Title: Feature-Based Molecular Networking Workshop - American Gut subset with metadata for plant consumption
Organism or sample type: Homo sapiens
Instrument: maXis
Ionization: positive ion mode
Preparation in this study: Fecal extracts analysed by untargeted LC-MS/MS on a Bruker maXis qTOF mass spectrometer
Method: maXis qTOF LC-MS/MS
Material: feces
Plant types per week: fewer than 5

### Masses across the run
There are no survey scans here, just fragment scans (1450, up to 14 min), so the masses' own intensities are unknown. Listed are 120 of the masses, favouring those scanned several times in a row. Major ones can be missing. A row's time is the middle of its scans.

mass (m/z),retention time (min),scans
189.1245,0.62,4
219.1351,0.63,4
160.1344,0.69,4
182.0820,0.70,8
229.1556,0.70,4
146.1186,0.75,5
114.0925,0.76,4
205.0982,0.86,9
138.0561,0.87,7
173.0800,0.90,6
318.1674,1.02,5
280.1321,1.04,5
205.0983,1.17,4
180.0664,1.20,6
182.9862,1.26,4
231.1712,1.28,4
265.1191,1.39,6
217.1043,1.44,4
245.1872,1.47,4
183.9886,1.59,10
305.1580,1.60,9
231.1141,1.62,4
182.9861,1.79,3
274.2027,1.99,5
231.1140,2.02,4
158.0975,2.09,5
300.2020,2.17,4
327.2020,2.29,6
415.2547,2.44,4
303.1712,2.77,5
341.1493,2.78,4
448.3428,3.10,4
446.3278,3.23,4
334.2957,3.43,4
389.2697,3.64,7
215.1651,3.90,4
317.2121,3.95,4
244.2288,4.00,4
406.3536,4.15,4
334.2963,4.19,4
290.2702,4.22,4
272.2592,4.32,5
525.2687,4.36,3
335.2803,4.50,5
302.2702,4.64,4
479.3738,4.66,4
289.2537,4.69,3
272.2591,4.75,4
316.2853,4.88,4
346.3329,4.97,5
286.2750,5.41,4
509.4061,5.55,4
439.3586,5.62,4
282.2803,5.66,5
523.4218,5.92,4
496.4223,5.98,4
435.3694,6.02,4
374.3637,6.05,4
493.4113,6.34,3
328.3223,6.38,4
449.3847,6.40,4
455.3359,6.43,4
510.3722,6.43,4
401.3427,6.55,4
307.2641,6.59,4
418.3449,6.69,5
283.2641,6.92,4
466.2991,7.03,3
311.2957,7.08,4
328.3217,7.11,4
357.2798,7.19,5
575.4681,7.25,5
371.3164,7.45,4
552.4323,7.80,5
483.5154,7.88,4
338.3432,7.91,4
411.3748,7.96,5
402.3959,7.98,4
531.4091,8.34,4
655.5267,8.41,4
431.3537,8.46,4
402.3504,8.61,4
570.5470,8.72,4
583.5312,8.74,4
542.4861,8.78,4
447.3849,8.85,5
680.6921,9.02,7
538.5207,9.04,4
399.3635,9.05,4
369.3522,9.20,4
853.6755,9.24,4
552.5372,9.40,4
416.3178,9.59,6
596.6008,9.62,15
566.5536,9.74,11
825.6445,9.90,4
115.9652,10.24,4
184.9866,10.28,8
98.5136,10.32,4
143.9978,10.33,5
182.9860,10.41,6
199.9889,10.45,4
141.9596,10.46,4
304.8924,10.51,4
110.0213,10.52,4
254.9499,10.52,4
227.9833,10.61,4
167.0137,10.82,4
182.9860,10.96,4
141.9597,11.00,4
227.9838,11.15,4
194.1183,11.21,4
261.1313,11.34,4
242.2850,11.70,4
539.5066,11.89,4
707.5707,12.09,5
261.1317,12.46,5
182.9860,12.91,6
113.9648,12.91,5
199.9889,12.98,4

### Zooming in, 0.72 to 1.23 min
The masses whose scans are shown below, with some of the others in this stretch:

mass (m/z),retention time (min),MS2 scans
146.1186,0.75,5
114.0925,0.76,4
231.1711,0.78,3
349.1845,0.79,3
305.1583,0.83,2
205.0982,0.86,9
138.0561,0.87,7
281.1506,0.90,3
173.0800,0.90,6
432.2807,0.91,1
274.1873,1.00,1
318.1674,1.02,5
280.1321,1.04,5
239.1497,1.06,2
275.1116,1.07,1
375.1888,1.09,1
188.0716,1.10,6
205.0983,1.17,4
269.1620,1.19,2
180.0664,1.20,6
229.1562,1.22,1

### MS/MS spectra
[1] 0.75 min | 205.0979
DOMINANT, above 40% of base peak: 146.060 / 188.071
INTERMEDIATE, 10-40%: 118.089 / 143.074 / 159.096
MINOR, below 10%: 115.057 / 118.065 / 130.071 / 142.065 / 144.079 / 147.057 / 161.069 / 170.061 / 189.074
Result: [M+H]+ of C11H12N2O2, probably Tryptophan, NC(Cc1c[nH]c2ccccc12)C(=O)O. Likely class: Indoles and derivatives. This scan alone may not settle the call.
Fragment ions:
- 118.065 = C8H8N+ (loss of C3H5NO2)
- 143.074 = C10H9N+•
- 146.060 = C9H8NO+ (loss of C2H5NO)
- 147.057 = C8H7N2O+ (loss of C3H6O)
- 170.061 = C11H8NO+ (loss of H2O + NH3)
- 188.071 = C11H10NO2+ (loss of NH3)
Candidates for C11H12N2O2 [M+H]+, with the chance of each:
- Tryptophan, NC(Cc1c[nH]c2ccccc12)C(=O)O, p=0.79
- none of these, p=0.21

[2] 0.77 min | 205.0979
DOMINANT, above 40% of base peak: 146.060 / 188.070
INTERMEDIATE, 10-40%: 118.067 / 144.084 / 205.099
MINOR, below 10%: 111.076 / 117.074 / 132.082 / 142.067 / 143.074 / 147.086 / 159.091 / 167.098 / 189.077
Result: The ion is C11H13N2O2+. This scan alone may not settle the call.

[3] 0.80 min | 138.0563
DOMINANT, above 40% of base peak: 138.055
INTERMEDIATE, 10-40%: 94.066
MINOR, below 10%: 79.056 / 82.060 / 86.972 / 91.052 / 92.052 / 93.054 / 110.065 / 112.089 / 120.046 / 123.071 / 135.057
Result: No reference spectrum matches. Formula: undetermined. Losses from the precursor: H2O to 120.046, CO2 to 94.066. By mass alone: 94.066 C6H8N+.

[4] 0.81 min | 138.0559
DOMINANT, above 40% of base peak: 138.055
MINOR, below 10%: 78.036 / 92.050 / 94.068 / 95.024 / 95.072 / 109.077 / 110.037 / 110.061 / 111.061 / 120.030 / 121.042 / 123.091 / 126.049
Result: The ion is C7H8NO2+. This scan alone may not settle the call.

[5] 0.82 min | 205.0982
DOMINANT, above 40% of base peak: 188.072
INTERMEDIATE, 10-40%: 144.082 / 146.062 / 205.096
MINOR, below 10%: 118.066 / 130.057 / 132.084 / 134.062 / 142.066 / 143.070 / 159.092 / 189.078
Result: [M+H]+ of C11H12N2O2, probably Tryptophan, NC(Cc1c[nH]c2ccccc12)C(=O)O. Likely class: Indoles and derivatives.
Fragment ions:
- 118.066 = C8H8N+ (loss of C3H5NO2)
- 142.066 = C10H8N+ (loss of CH5NO2)
- 144.082 = C10H10N+ (loss of CH3NO2)
- 159.092 = C10H11N2+ tryptophan immonium
- 188.072 = C11H10NO2+ (loss of NH3)
- 205.096 = C11H13N2O2+ (precursor)
Candidates for C11H12N2O2 [M+H]+, with the chance of each:
- Tryptophan, NC(Cc1c[nH]c2ccccc12)C(=O)O, p=0.82
- none of these, p=0.18

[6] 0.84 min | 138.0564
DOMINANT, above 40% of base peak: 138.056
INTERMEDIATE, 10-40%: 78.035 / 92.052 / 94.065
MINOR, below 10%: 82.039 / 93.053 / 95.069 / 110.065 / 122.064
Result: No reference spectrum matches. Formula: undetermined. Losses from the precursor: CH2O2 to 92.052, C2H4O2 to 78.035. By mass alone: 94.065 C6H8N+, 78.035 C5H4N+.

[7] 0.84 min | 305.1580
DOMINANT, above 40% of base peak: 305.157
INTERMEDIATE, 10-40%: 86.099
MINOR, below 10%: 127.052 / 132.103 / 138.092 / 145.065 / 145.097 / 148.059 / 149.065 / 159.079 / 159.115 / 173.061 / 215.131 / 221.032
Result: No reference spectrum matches. Formula: undetermined. By mass alone: 138.092 C8H12NO+, 132.103 C6H14NO2+.

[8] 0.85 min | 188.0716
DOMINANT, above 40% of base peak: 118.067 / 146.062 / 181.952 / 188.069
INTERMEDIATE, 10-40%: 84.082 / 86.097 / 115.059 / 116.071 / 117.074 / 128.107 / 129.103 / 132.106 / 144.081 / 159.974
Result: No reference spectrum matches. Formula: undetermined. Losses from the precursor: C2H2O to 146.062, CO2 to 144.081. By mass alone: 144.081 C10H10N+.

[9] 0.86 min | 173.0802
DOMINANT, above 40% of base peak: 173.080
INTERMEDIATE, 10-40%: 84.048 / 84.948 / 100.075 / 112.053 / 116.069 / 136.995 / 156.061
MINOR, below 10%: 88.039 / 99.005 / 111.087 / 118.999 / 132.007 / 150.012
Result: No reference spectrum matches. Formula: undetermined.

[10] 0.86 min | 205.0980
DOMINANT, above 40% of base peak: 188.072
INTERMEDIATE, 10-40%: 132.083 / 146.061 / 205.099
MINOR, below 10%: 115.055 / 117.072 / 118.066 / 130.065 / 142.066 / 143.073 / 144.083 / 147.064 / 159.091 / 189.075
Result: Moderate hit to Tryptophan, NC(Cc1c[nH]c2ccccc12)C(=O)O; C11H12N2O2 as [M+H]+. The formula is firmer than the structure. Ambiguous: O=C(O)CNCc1c[nH]c2ccccc12 fits too.
Fragment ions:
- 115.055 = C9H7+ (loss of C2H6N2O2)
- 118.066 = C8H8N+ (loss of C3H5NO2)
- 130.065 = C9H8N+ (loss of C2H5NO2)
- 142.066 = C10H8N+ (loss of CH5NO2)
- 144.083 = C10H10N+ (loss of CH3NO2)
- 146.061 = C9H8NO+ (loss of C2H5NO)
- 188.072 = C11H10NO2+ (loss of NH3)
- 205.099 = C11H13N2O2+ (precursor)

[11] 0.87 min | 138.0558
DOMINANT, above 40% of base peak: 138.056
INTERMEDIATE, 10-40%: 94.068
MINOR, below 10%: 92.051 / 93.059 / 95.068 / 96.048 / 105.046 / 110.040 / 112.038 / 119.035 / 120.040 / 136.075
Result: The ion is C7H8NO2+. This scan alone may not settle the call.

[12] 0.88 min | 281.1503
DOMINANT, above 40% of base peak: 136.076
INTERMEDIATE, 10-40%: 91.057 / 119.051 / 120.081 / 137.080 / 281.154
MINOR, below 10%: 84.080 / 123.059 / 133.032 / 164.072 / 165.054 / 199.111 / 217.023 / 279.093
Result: Ion C14H21N2O4+, likely [M+H]+ of C14H20N2O4; structure open. Likely class: Carboxylic acids and derivatives.
Fragment ions:
- 120.081 = C8H10N+ (loss of C6H11NO4)
- 136.076 = C8H10NO+ (loss of C6H11NO3)
- 164.072 = C9H10NO2+ (loss of C5H11NO2)
- 281.154 = C14H21N2O4+ (precursor)
Candidates for C14H20N2O4 [M+H]+, with the chance of each:
- Tyrosyl-Valine, CC(C)C(NC(=O)C(N)Cc1ccc(O)cc1)C(=O)O, p=0.17
- CCCC(NC(=O)C(N)Cc1ccc(O)cc1)C(=O)O (in silico), p=0.05
- CCCC(N)C(=O)NC(Cc1ccc(O)cc1)C(=O)O, p=0.04
- none of these, p=0.74

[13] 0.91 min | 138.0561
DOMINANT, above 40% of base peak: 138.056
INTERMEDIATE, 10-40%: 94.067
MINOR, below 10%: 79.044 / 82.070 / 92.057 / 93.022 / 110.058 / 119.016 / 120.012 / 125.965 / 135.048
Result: The ion is C7H8NO2+. This scan alone may not settle the call.

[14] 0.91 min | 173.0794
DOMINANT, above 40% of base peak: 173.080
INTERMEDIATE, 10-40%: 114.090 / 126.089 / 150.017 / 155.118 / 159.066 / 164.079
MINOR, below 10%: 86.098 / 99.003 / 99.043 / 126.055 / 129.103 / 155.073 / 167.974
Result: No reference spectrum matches. Formula: undetermined.

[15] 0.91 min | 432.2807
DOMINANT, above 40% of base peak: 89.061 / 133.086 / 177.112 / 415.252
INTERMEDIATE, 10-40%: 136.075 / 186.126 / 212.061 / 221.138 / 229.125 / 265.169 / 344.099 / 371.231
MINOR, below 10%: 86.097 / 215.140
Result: Tentative composition C18H42NO10+.
Fragment ions:
- 86.097 = C5H12N+
- 89.061 = C4H9O2+
- 133.086 = C6H13O3+
- 221.138 = C10H21O5+
- 371.231 = C16H35O9+ (loss of C2H7NO)

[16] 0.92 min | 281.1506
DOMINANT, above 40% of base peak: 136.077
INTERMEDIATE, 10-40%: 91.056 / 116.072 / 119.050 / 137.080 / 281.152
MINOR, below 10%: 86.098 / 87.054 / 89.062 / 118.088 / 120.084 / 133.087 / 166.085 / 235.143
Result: [M+H]+ of C14H20N2O4; a weak lead is Tyrosyl-Valine, CC(C)C(NC(=O)C(N)Cc1ccc(O)cc1)C(=O)O or something close to it. Likely class: Carboxylic acids and derivatives.
Fragment ions:
- 86.098 = C5H12N+ (loss of C9H9NO4)
- 119.050 = C8H7O+ (loss of C6H14N2O3)
- 136.077 = C8H10NO+ (loss of C6H11NO3)
- 281.152 = C14H21N2O4+ (precursor)
Candidates for C14H20N2O4 [M+H]+, with the chance of each:
- Tyrosyl-Valine, CC(C)C(NC(=O)C(N)Cc1ccc(O)cc1)C(=O)O, p=0.39
- none of these, p=0.61

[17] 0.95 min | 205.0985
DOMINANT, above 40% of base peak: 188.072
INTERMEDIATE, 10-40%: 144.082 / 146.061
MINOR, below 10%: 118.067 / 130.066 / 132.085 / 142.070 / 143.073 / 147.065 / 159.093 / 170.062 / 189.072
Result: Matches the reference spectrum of Tryptophan. Formula C11H12N2O2, ion [M+H]+, structure c1[nH]c2ccccc2c1CC(N)C(=O)O. The spectrum does not separate it from O=C(O)CNCc1c[nH]c2ccccc12. Class: Indoles and derivatives.
Fragment ions:
- 130.066 = C9H8N+ (loss of C2H5NO2)
- 144.082 = C10H10N+ (loss of CH3NO2)
- 146.061 = C9H8NO+ (loss of C2H5NO)
- 159.093 = C10H11N2+ (loss of CH2O2)
- 170.062 = C11H8NO+ (loss of H2O + NH3)
- 188.072 = C11H10NO2+ (loss of NH3)

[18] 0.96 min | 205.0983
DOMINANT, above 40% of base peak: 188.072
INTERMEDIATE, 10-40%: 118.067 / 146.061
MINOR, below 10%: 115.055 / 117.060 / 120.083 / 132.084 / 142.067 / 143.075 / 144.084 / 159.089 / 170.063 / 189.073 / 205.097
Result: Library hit: Tryptophan; C11H12N2O2; [M+H]+; c12ccccc1c(CC(N)C(=O)O)c[nH]2. Ambiguous: O=C(O)CNCc1c[nH]c2ccccc12 fits too.
Fragment ions:
- 115.055 = C9H7+ (loss of C2H6N2O2)
- 142.067 = C10H8N+ (loss of CH5NO2)
- 146.061 = C9H8NO+ (loss of C2H5NO)
- 188.072 = C11H10NO2+ (loss of NH3)
- 205.097 = C11H13N2O2+ (precursor)

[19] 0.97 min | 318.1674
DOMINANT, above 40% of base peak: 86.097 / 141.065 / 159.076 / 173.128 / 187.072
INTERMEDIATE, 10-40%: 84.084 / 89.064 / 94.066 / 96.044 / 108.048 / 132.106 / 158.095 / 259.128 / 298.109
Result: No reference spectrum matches. Formula: undetermined. By mass alone: 94.066 C6H8N+, 86.097 C5H12N+. Often a marker: 86.097 (leucine or isoleucine immonium); isomers are possible.

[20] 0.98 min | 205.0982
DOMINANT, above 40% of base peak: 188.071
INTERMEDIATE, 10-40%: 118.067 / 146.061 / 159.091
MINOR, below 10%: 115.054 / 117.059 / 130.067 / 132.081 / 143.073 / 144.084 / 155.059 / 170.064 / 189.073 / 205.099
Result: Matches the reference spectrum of Tryptophan. Formula C11H12N2O2, ion [M+H]+, structure NC(Cc1c[nH]c2ccccc12)C(=O)O. Could also be O=C(O)CNCc1c[nH]c2ccccc12.
Fragment ions:
- 118.067 = C8H8N+ (loss of C3H5NO2)
- 130.067 = C9H8N+ (loss of C2H5NO2)
- 132.081 = C9H10N+ (loss of C2H3NO2)
- 146.061 = C9H8NO+ (loss of C2H5NO)
- 188.071 = C11H10NO2+ (loss of NH3)
- 205.099 = C11H13N2O2+ (precursor)

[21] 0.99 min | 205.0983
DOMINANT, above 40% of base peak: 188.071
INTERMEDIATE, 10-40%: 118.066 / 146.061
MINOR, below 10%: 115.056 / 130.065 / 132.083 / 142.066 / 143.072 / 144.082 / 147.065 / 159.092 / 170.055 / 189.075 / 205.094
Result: [M+H]+, C11H12N2O2, NC(Cc1c[nH]c2ccccc12)C(=O)O, Tryptophan [level 2] Alternative with the same formula: O=C(O)CNCc1c[nH]c2ccccc12. Belongs to Organoheterocyclic compounds > Indoles and derivatives.
Fragment ions:
- 115.056 = C9H7+ (loss of C2H6N2O2)
- 118.066 = C8H8N+ (loss of C3H5NO2)
- 130.065 = C9H8N+ (loss of C2H5NO2)
- 142.066 = C10H8N+ (loss of CH5NO2)
- 144.082 = C10H10N+ (loss of CH3NO2)
- 146.061 = C9H8NO+ (loss of C2H5NO)
- 159.092 = C10H11N2+ (loss of CH2O2)
- 188.071 = C11H10NO2+ (loss of NH3)

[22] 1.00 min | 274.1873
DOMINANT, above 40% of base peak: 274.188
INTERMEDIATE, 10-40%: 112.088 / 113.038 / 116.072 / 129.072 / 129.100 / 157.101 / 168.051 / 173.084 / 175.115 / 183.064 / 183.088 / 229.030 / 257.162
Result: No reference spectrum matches. Formula: undetermined. Losses from the precursor: NH3 to 257.162.

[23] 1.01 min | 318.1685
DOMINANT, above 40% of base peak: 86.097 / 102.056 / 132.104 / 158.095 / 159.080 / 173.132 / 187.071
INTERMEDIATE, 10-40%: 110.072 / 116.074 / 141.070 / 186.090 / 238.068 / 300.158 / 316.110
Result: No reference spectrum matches. Formula: undetermined. Losses from the precursor: H2O to 300.158. By mass alone: 141.070 C11H9+, 132.104 C6H14NO2+, 110.072 C5H8N3+, 102.056 C4H8NO2+, 86.097 C5H12N+. Often a marker: 110.072 (histidine immonium), 86.097 (leucine or isoleucine immonium); isomers are possible.

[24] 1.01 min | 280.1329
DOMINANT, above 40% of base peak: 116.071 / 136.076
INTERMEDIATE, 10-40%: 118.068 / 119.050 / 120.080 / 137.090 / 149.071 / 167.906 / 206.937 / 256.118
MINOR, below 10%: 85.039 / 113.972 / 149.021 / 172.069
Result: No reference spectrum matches. Formula: undetermined. By mass alone: 116.071 C5H10NO2+.

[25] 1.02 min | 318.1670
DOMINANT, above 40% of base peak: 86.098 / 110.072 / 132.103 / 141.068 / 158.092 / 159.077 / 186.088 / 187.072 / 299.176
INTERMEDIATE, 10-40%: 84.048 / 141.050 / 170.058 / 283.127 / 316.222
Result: Tentative composition C13H24N3O6+.

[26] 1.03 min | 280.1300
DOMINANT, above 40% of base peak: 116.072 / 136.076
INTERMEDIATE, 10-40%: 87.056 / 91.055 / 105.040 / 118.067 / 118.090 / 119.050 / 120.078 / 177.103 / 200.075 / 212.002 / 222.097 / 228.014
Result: Ion C13H18N3O4+, likely [M+H]+ of C13H17N3O4; structure open.

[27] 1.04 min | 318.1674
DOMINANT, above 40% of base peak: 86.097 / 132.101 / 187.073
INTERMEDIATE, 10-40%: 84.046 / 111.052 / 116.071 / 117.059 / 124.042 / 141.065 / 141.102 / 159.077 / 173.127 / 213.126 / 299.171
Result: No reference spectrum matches. Formula: undetermined. By mass alone: 159.077 C6H11N2O3+, 116.071 C5H10NO2+, 86.097 C5H12N+. Often a marker: 86.097 (leucine or isoleucine immonium); isomers are possible.

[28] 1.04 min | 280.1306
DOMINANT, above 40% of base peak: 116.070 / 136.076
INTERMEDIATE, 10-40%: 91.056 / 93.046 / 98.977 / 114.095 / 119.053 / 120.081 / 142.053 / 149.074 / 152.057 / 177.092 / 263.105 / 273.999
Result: Ion C13H18N3O4+, likely [M+H]+ of C13H17N3O4; structure open.

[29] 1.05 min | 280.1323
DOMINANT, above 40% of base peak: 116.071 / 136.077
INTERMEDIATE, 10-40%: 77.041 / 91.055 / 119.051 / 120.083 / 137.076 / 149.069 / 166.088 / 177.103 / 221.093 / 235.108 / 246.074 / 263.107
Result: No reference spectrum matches. Formula: undetermined. Losses from the precursor: NH3 to 263.107. By mass alone: 166.088 C9H12NO2+, 136.077 C8H10NO+, 116.071 C5H10NO2+, 91.055 C7H7+. Often a marker: 136.077 (tyrosine immonium), 91.055 (benzyl or tropylium); isomers are possible.

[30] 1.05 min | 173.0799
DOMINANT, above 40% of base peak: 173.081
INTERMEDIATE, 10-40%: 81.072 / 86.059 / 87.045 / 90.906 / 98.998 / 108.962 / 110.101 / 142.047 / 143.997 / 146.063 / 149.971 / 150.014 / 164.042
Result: The ion at 87.045 would be the monomer if this is a proton-bound dimer. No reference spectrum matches. Formula: undetermined. By mass alone: 87.045 C4H7O2+.

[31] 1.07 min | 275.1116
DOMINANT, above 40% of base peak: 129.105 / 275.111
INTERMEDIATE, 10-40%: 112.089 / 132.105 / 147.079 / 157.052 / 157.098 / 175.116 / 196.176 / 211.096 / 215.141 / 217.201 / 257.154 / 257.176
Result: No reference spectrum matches. Formula: undetermined. Losses from the precursor: CH2O2 + H2O to 211.096.

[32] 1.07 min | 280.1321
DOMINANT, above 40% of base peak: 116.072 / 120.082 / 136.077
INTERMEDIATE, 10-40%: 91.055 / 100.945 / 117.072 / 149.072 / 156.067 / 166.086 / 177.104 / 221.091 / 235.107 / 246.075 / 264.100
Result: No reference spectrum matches. Formula candidates: C11H23NO5P+ 0.27. By mass alone: 156.067 C7H10NO3+, 136.077 C8H10NO+, 120.082 C8H10N+, 116.072 C5H10NO2+, 91.055 C7H7+. Often a marker: 136.077 (tyrosine immonium), 120.082 (phenylalanine immonium), 91.055 (benzyl or tropylium); isomers are possible.

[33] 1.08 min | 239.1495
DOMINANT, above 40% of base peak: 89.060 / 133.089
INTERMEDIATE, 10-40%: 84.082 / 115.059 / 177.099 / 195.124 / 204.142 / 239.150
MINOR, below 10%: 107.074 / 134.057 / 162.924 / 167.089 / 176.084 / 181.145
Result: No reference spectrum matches. Formula: undetermined. By mass alone: 89.060 C4H9O2+. Often a marker: 89.060 (polyethylene glycol unit); isomers are possible.

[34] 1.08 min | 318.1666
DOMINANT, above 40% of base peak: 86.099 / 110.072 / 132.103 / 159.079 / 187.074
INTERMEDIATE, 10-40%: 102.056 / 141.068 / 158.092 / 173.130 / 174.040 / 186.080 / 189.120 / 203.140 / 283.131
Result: Tentative composition C13H24N3O6+.

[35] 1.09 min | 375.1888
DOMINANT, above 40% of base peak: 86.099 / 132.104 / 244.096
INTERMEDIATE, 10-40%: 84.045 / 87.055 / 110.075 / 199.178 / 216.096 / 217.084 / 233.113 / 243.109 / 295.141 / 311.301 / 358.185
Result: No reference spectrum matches. Formula: undetermined. By mass alone: 87.055 C3H7N2O+, 84.045 C4H6NO+. Often a marker: 84.045 (glutamate or glutamine fragment); isomers are possible.

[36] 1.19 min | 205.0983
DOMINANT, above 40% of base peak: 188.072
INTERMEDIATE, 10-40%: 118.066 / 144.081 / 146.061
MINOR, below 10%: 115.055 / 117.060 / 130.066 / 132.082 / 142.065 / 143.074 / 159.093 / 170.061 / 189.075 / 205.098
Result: [M+H]+, C11H12N2O2, NC(Cc1c[nH]c2ccccc12)C(=O)O, Tryptophan [level 2] Alternative with the same formula: O=C(O)CNCc1c[nH]c2ccccc12.
Fragment ions:
- 115.055 = C9H7+ (loss of C2H6N2O2)
- 118.066 = C8H8N+ (loss of C3H5NO2)
- 130.066 = C9H8N+ (loss of C2H5NO2)
- 132.082 = C9H10N+ (loss of C2H3NO2)
- 142.065 = C10H8N+ (loss of CH5NO2)
- 144.081 = C10H10N+ (loss of CH3NO2)
- 146.061 = C9H8NO+ (loss of C2H5NO)
- 159.093 = C10H11N2+ (loss of CH2O2)
- 170.061 = C11H8NO+ (loss of H2O + NH3)
- 188.072 = C11H10NO2+ (loss of NH3)
- 205.098 = C11H13N2O2+ (precursor)

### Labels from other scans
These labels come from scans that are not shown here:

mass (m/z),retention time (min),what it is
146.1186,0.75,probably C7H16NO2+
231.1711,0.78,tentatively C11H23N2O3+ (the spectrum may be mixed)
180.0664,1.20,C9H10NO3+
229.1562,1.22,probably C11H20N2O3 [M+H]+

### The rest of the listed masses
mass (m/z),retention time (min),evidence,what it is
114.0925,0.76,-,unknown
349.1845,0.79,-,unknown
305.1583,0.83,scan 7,unknown
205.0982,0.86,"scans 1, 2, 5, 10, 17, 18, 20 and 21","likely Tryptophan, C11H12N2O2 [M+H]+"
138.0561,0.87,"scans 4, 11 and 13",probably C7H8NO2+
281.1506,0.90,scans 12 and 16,"tentatively Tyrosyl-Valine or an isomer, C14H20N2O4 [M+H]+"
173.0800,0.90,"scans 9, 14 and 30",unknown
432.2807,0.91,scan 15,tentatively C18H42NO10+
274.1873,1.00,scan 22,unknown
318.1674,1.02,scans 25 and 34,tentatively C13H24N3O6+
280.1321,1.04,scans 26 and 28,probably C13H17N3O4 [M+H]+
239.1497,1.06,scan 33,unknown
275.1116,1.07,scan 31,unknown
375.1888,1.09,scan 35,unknown
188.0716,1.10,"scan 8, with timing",probably [M+H-NH3]+ of the molecule that gives 205.0983 (putatively Tryptophan or an isomer)
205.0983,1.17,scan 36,"putatively Tryptophan or an isomer, C11H12N2O2 [M+H]+"
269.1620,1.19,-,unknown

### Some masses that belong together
- At 1.17 min, 2 masses probably come from one molecule, putatively Tryptophan or an isomer (C11H12N2O2): 205.0983 [M+H]+ and 188.0716 [M+H-NH3]+.